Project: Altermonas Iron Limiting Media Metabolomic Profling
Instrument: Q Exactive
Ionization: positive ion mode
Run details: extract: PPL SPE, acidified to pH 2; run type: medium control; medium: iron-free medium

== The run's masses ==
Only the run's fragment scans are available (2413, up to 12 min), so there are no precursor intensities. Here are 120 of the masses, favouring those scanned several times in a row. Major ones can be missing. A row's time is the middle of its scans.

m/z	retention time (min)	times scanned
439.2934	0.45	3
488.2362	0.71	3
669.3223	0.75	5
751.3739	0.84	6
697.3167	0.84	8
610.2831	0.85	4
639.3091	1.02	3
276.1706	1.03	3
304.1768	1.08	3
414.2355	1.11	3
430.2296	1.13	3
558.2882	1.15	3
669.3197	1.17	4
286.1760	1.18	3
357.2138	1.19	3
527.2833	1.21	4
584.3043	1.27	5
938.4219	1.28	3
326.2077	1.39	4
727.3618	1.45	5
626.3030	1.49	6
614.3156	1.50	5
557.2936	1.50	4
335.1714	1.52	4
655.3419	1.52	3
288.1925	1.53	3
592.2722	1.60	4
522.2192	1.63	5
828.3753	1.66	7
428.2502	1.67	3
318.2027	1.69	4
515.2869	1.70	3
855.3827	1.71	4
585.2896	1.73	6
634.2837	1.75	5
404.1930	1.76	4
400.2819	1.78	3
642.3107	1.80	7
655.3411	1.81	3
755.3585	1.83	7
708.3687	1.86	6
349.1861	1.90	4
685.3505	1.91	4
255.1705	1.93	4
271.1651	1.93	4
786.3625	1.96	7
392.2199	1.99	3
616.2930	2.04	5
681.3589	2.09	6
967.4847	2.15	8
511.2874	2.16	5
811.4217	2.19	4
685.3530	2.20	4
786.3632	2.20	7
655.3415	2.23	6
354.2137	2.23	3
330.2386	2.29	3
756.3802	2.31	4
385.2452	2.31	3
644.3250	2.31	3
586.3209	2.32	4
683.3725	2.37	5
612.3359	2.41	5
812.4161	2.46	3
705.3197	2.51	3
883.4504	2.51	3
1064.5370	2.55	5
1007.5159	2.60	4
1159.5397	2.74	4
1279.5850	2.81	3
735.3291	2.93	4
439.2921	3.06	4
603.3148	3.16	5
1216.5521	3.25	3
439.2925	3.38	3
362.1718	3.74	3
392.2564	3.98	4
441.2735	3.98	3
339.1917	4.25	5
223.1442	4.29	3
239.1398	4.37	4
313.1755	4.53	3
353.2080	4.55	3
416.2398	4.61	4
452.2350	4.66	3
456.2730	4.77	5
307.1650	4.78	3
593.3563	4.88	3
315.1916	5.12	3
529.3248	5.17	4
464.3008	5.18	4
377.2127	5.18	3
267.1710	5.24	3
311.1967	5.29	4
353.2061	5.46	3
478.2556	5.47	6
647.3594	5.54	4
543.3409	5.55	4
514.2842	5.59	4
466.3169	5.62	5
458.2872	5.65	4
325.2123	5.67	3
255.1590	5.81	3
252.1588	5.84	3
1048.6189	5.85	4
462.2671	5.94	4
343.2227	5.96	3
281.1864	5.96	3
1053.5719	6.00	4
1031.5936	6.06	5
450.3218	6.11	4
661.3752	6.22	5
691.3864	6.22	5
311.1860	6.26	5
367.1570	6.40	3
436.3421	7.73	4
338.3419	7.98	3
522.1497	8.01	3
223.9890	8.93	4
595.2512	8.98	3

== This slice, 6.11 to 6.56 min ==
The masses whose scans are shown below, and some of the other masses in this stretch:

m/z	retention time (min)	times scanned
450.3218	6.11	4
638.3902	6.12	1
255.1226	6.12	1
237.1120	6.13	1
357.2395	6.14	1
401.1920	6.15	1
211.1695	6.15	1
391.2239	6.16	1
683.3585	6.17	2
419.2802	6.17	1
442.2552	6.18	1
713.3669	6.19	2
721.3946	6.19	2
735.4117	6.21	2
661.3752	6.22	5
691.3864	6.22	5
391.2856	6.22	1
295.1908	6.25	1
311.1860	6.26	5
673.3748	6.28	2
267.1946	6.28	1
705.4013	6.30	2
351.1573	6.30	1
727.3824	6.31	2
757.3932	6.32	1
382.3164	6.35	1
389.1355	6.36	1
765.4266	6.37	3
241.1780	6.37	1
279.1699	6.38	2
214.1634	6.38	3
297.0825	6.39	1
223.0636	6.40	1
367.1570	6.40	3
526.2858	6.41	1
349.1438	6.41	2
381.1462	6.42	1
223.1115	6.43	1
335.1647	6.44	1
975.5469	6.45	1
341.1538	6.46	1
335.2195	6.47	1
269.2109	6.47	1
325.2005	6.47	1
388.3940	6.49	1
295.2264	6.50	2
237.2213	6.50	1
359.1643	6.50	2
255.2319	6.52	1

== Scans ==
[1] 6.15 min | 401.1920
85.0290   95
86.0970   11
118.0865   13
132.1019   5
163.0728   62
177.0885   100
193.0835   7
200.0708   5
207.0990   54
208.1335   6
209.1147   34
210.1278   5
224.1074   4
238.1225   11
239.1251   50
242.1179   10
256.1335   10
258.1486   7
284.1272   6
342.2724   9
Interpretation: Low-mass fragments fit 118.0865 C5H12NO2+, 86.0970 C5H12N+, 85.0290 C4H5O2+.

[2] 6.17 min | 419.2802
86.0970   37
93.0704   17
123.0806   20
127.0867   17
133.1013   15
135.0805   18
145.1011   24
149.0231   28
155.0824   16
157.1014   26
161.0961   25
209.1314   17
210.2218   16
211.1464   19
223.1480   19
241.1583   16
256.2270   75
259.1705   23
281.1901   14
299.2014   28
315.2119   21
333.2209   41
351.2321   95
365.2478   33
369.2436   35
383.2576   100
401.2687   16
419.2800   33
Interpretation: Precursor loses H2O to 401.2687, 2 H2O to 383.2576, 3 H2O to 365.2478. Low-mass fragments fit 157.1014 C12H13+, 145.1011 C11H13+, 133.1013 C10H13+, 93.0704 C7H9+, 86.0970 C5H12N+. Commonly read as 86.0970 (leucine or isoleucine immonium), though other structures fit.

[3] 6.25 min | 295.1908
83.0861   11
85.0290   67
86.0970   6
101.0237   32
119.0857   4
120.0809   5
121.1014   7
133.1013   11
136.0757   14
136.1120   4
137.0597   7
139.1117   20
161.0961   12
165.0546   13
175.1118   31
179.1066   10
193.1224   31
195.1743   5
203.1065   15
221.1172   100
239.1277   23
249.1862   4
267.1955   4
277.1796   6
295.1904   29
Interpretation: Likely formula C17H26O4 ([M+H]+, ion C17H27O4+).
Peak formulas, by exact mass:
- 83.0861 C6H11+
- 85.0290 C4H5O2+
- 101.0237 C4H5O3+ loss of C13H22O
- 119.0857 C9H11+ loss of C8H16O4
- 121.1014 C9H13+ loss of C8H14O4
- 133.1013 C10H13+ loss of C7H14O4
- 137.0597 C8H9O2+ loss of C9H18O2
- 139.1117 C9H15O+ loss of C8H12O3
- 161.0961 C11H13O+ loss of C6H14O3
- 165.0546 C9H9O3+ loss of C8H18O
- 175.1118 C12H15O+ loss of C5H12O3
- 179.1066 C11H15O2+ loss of C6H12O2
- 193.1224 C12H17O2+ loss of C5H10O2
- 195.1743 C13H23O+ loss of C4H4O3
- 221.1172 C13H17O3+ loss of C4H10O
- 239.1277 C13H19O4+ loss of C4H8
- 249.1862 C16H25O2+ loss of CH2O2
- 267.1955 C16H27O3+ loss of CO
- 277.1796 C17H25O3+ loss of H2O
- 295.1904 C17H27O4+ precursor

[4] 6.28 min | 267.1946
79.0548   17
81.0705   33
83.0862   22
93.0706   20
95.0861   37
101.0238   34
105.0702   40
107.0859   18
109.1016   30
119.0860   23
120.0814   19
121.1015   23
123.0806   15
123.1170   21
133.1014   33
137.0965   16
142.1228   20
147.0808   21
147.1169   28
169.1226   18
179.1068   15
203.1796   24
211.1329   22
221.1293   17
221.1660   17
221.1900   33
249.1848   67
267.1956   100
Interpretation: Level 4: C16H27O3+.
Peak formulas, by exact mass:
- 79.0548 C6H7+ loss of C10H20O3
- 81.0705 C6H9+ loss of C10H18O3
- 83.0862 C6H11+ loss of C10H16O3
- 93.0706 C7H9+ loss of C9H18O3
- 95.0861 C7H11+ loss of C9H16O3
- 101.0238 C4H5O3+ loss of C12H22
- 105.0702 C8H9+ loss of C8H18O3
- 107.0859 C8H11+ loss of C8H16O3
- 109.1016 C8H13+ loss of C8H14O3
- 119.0860 C9H11+ loss of C7H16O3
- 121.1015 C9H13+ loss of C7H14O3
- 123.0806 C8H11O+ loss of C8H16O2
- 123.1170 C9H15+ loss of C7H12O3
- 133.1014 C10H13+ loss of C6H14O3
- 137.0965 C9H13O+ loss of C7H14O2
- 147.1169 C11H15+ loss of C5H12O3
- 169.1226 C10H17O2+ loss of C6H10O
- 179.1068 C11H15O2+ loss of C5H12O
- 203.1796 C15H23+ loss of CH2O2 + H2O
- 211.1329 C12H19O3+ loss of C4H8
- 221.1900 C15H25O+ loss of CH2O2
- 249.1848 C16H25O2+ loss of H2O
- 267.1956 C16H27O3+ precursor

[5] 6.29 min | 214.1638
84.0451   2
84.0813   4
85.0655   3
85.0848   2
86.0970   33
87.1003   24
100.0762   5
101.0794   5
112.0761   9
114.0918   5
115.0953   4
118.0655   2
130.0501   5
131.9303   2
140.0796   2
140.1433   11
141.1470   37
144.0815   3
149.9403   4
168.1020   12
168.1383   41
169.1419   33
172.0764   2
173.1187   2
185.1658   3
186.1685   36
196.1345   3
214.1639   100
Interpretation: Precursor loses CO to 186.1685, CH3NO to 169.1419. Low-mass fragments fit 140.1433 C9H18N+, 86.0970 C5H12N+, 84.0813 C5H10N+. Commonly read as 86.0970 (leucine or isoleucine immonium), though other structures fit.

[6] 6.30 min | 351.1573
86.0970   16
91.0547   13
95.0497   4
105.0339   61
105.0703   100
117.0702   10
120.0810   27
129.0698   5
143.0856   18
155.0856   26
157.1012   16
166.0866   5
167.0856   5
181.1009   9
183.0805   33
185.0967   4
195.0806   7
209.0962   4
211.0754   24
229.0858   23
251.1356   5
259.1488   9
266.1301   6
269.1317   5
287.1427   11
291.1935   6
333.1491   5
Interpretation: Precursor loses CH2O2 + H2O to 287.1427. Low-mass fragments fit 157.1012 C12H13+, 155.0856 C12H11+, 143.0856 C11H11+, 120.0810 C8H10N+, 117.0702 C9H9+, 105.0703 C8H9+, 91.0547 C7H7+, 86.0970 C5H12N+. Commonly read as 120.0810 (phenylalanine immonium), 86.0970 (leucine or isoleucine immonium), though other structures fit. Ranked ion formulas (unconfirmed): C14H27N2O6S+ 0.33.

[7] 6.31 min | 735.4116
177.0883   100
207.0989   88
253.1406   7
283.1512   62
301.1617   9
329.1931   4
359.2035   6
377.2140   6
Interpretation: Ranked ion formulas (unconfirmed): C41H60NaO10+ 0.10.

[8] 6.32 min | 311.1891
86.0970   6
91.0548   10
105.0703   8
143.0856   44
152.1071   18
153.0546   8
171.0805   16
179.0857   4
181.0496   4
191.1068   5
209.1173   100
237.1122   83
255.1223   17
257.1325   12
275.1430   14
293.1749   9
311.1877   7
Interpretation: Low-mass fragments fit 105.0703 C8H9+, 91.0548 C7H7+, 86.0970 C5H12N+.

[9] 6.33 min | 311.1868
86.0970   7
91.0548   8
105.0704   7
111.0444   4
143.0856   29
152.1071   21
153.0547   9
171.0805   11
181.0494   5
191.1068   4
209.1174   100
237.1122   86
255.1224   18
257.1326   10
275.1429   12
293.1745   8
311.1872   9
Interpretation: Likely formula C17H26O5 ([M+H]+, ion C17H27O5+).
Peak formulas, by exact mass:
- 91.0548 C7H7+
- 105.0704 C8H9+
- 111.0444 C6H7O2+
- 143.0856 C11H11+
- 153.0547 C8H9O3+ loss of C9H18O2
- 171.0805 C12H11O+
- 181.0494 C9H9O4+ loss of C8H18O
- 191.1068 C12H15O2+ loss of C5H12O3
- 209.1174 C12H17O3+ loss of C5H10O2
- 237.1122 C13H17O4+ loss of C4H10O
- 255.1224 C13H19O5+ loss of C4H8
- 293.1745 C17H25O4+ loss of H2O
- 311.1872 C17H27O5+ precursor

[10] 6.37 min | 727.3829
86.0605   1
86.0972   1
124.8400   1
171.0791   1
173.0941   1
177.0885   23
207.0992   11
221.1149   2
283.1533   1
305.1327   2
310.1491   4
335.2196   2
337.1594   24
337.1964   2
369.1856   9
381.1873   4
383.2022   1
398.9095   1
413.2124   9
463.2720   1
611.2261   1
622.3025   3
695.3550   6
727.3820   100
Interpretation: Ion formula probably C27H52N12NaO10+.
Peak formulas, by exact mass:
- 86.0605 C4H8NO+
- 86.0972 C5H12N+
- 173.0941 C10H14NaO+
- 695.3550 C26H48N12NaO9+ loss of CH4O
- 727.3820 C27H52N12NaO10+ precursor
Possible structures for C27H52N12O10 [M+Na]+ (probability):
- 0.46 COCN(COC)c1nc(N(COC)COC)nc(N(COC)CN(COC)c2nc(N(COC)COC)nc(N(COC)COC)n2)n1
- 0.54 other

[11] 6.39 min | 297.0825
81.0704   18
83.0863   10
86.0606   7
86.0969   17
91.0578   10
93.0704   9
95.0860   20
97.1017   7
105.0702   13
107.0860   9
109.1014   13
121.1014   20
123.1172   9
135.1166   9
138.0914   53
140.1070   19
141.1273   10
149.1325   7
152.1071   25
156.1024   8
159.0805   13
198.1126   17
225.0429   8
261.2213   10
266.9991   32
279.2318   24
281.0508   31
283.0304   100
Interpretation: Low-mass fragments fit 95.0860 C7H11+, 93.0704 C7H9+, 86.0969 C5H12N+, 86.0606 C4H8NO+, 83.0863 C6H11+, 81.0704 C6H9+. Commonly read as 86.0969 (leucine or isoleucine immonium), though other structures fit.

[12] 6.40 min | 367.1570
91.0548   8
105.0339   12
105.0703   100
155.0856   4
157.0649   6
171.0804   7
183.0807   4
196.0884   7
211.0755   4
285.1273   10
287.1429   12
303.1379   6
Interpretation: Ion formula probably C22H23O5+.
Peak formulas, by exact mass:
- 91.0548 C7H7+
- 105.0339 C7H5O+
- 105.0703 C8H9+
- 155.0856 C12H11+
- 157.0649 C11H9O+
- 171.0804 C12H11O+ loss of C10H12O4
- 183.0807 C13H11O+ loss of C9H12O4
- 211.0755 C14H11O2+ loss of C8H12O3
- 285.1273 C21H17O+
- 287.1429 C21H19O+ loss of CH4O4
- 303.1379 C21H19O2+ loss of CH2O2 + H2O

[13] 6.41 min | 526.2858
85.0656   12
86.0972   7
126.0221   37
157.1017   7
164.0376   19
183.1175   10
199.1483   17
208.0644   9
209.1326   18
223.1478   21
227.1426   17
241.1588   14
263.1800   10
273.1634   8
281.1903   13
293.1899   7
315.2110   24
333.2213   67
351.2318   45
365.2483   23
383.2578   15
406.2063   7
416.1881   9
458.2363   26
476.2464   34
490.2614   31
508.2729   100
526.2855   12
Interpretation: Low-mass fragments fit 157.1017 C12H13+, 86.0972 C5H12N+, 85.0656 C5H9O+. Ranked ion formulas (unconfirmed): C27H44NO7S+ 0.34.

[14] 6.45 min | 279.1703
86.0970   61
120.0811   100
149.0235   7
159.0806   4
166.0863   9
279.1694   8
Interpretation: [M+H]+ of C15H22N2O3; probably H-Leu-Phe-OH, CC(C)CC(N)C(=O)NC(Cc1ccccc1)C(=O)O or a near isomer. Class: Carboxylic acids and derivatives.
Peak formulas, by exact mass:
- 86.0970 C5H12N+ loss of C10H11NO3
- 120.0811 C8H10N+ loss of C7H13NO3
- 149.0235 C8H5O3+ loss of C7H18N2
- 159.0806 C11H11O+ loss of C4H12N2O2
- 166.0863 C9H12NO2+ loss of C6H11NO
- 279.1694 C15H23N2O3+ precursor
Possible structures for C15H22N2O3 [M+H]+ (probability):
- 0.31 H-Leu-Phe-OH, CC(C)CC(N)C(=O)NC(Cc1ccccc1)C(=O)O
- 0.06 H-Ile-Phe, CCC(C)C(N)C(=O)NC(Cc1ccccc1)C(=O)O
- 0.63 other

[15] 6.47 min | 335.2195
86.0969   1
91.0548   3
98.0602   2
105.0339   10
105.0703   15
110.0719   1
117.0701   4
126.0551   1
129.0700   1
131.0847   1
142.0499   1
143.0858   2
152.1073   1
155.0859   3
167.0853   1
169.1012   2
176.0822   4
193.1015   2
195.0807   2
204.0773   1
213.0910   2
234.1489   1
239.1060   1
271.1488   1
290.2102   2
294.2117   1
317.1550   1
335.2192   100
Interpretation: Low-mass fragments fit 131.0847 C10H11+, 129.0700 C10H9+, 117.0701 C9H9+, 105.0703 C8H9+, 91.0548 C7H7+, 86.0969 C5H12N+. Commonly read as 91.0548 (benzyl or tropylium), though other structures fit.

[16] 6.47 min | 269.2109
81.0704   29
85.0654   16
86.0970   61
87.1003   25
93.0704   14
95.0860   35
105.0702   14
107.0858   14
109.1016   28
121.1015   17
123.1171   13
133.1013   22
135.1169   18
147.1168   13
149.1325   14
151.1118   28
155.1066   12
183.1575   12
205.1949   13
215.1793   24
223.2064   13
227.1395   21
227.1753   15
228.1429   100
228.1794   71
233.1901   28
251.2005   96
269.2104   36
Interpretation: Precursor loses H2O to 251.2005, 2 H2O to 233.1901, 3 H2O to 215.1793, CH2O2 + H2O to 205.1949. Low-mass fragments fit 149.1325 C11H17+, 135.1169 C10H15+, 123.1171 C9H15+, 121.1015 C9H13+, 109.1016 C8H13+, 107.0858 C8H11+, 95.0860 C7H11+, 93.0704 C7H9+, 85.0654 C5H9O+, 81.0704 C6H9+.

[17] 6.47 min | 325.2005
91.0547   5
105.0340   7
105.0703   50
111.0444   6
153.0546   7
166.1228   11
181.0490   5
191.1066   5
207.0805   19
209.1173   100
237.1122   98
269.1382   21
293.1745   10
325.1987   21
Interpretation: Likely formula C18H28O5 ([M+H]+, ion C18H29O5+).
Peak formulas, by exact mass:
- 91.0547 C7H7+
- 105.0340 C7H5O+
- 105.0703 C8H9+
- 111.0444 C6H7O2+
- 153.0546 C8H9O3+ loss of C10H20O2
- 181.0490 C9H9O4+ loss of C9H20O
- 191.1066 C12H15O2+ loss of C6H14O3
- 209.1173 C12H17O3+ loss of C6H12O2
- 237.1122 C13H17O4+ loss of C5H12O
- 269.1382 C14H21O5+ loss of C4H8
- 293.1745 C17H25O4+ loss of CH4O
- 325.1987 C18H29O5+ precursor

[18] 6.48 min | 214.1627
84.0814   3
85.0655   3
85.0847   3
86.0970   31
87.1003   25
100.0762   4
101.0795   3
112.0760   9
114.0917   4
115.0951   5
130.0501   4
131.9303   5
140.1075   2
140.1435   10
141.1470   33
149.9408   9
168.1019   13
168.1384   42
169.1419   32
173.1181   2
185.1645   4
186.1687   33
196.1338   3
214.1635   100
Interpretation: Precursor loses CO to 186.1687, CH3NO to 169.1419. Low-mass fragments fit 140.1435 C9H18N+, 86.0970 C5H12N+, 84.0814 C5H10N+. Commonly read as 86.0970 (leucine or isoleucine immonium), though other structures fit.

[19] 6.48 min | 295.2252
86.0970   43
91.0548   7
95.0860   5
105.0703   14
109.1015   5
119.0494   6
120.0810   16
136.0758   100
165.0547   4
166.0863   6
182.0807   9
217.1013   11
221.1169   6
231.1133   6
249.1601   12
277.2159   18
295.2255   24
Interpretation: Precursor loses H2O to 277.2159. Low-mass fragments fit 109.1015 C8H13+, 105.0703 C8H9+, 95.0860 C7H11+, 91.0548 C7H7+, 86.0970 C5H12N+. Commonly read as 86.0970 (leucine or isoleucine immonium), though other structures fit.

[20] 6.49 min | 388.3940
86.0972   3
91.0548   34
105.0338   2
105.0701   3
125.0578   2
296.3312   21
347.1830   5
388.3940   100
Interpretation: [M]+ of C27H50N; probably N-Benzyldimethylstearyl ammonium, CCCCCCCCCCCCCCCCCC[N+](C)(C)Cc1ccccc1 or a near isomer. Class: Benzene and substituted derivatives.
Peak formulas, by exact mass:
- 86.0972 C5H12N+
- 91.0548 C7H7+
- 105.0701 C8H9+
- 296.3312 C20H42N+ loss of C7H8
- 388.3940 C27H50N+ precursor
Possible structures for C27H50N [M]+ (probability):
- 0.29 N-Benzyldimethylstearyl ammonium, CCCCCCCCCCCCCCCCCC[N+](C)(C)Cc1ccccc1
- 0.71 other

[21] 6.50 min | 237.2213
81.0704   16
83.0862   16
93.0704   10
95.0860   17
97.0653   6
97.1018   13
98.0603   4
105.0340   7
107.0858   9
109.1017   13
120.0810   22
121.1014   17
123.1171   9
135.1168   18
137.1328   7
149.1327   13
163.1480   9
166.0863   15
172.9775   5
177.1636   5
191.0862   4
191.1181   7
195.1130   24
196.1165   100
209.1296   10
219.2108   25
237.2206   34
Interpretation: Precursor loses H2O to 219.2108. Low-mass fragments fit 163.1480 C12H19+, 149.1327 C11H17+, 137.1328 C10H17+, 135.1168 C10H15+, 123.1171 C9H15+, 121.1014 C9H13+, 109.1017 C8H13+, 107.0858 C8H11+, 97.1018 C7H13+, 97.0653 C6H9O+, 95.0860 C7H11+, 93.0704 C7H9+, 83.0862 C6H11+, 81.0704 C6H9+.

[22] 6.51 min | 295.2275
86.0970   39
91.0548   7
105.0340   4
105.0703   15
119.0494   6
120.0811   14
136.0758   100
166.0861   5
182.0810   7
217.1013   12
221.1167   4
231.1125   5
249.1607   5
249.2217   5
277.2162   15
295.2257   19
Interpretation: Precursor loses H2O to 277.2162. Low-mass fragments fit 105.0703 C8H9+, 91.0548 C7H7+, 86.0970 C5H12N+. Commonly read as 86.0970 (leucine or isoleucine immonium), though other structures fit.

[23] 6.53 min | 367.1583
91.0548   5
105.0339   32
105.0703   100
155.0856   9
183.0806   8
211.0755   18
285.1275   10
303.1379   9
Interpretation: Low-mass fragments fit 155.0856 C12H11+, 105.0703 C8H9+, 91.0548 C7H7+. Ranked ion formulas (unconfirmed): C22H24ClN2O+ 0.29.

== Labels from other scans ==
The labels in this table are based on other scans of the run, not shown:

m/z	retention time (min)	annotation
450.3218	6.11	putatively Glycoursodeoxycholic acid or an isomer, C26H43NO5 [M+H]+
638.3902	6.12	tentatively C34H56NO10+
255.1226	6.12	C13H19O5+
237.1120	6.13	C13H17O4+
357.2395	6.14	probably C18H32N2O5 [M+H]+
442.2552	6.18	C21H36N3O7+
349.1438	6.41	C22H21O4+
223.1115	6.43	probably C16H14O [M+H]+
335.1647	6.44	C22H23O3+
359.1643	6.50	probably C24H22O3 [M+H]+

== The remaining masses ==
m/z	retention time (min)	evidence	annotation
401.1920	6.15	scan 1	no label
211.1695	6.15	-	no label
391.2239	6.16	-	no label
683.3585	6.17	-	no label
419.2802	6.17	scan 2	no label
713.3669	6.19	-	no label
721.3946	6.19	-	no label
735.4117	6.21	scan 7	no label
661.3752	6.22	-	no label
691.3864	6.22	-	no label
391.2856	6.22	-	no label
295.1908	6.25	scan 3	probably C17H26O4 [M+H]+
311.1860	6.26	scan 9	probably C17H26O5 [M+H]+
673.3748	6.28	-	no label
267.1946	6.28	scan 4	C16H27O3+
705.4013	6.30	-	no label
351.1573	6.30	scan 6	no label
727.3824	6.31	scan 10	tentatively C27H52N12NaO10+
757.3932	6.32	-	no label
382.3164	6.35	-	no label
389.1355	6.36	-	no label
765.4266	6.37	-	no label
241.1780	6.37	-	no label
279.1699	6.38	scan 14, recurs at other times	likely H-Leu-Phe-OH or an isomer, C15H22N2O3 [M+H]+ (perhaps background, or a peak's tail)
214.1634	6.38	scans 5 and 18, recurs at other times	no label (perhaps background, or a peak's tail)
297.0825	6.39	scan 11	no label
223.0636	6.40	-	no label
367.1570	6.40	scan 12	tentatively C22H23O5+
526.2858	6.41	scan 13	no label
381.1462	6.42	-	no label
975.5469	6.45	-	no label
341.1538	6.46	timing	probably [M+H-H2O]+ of the molecule that gives 359.1643 (C24H22O3)
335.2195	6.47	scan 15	no label
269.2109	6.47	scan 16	no label
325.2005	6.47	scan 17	probably C18H28O5 [M+H]+
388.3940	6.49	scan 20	likely N-Benzyldimethylstearyl ammonium or an isomer, C27H50N [M]+, usually a lab contaminant
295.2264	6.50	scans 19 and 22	no label
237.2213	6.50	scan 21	no label
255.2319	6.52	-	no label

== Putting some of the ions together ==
- At 6.50 min, 2 masses probably come from one molecule, C24H22O3: 359.1643 [M+H]+ and 341.1538 [M+H-H2O]+.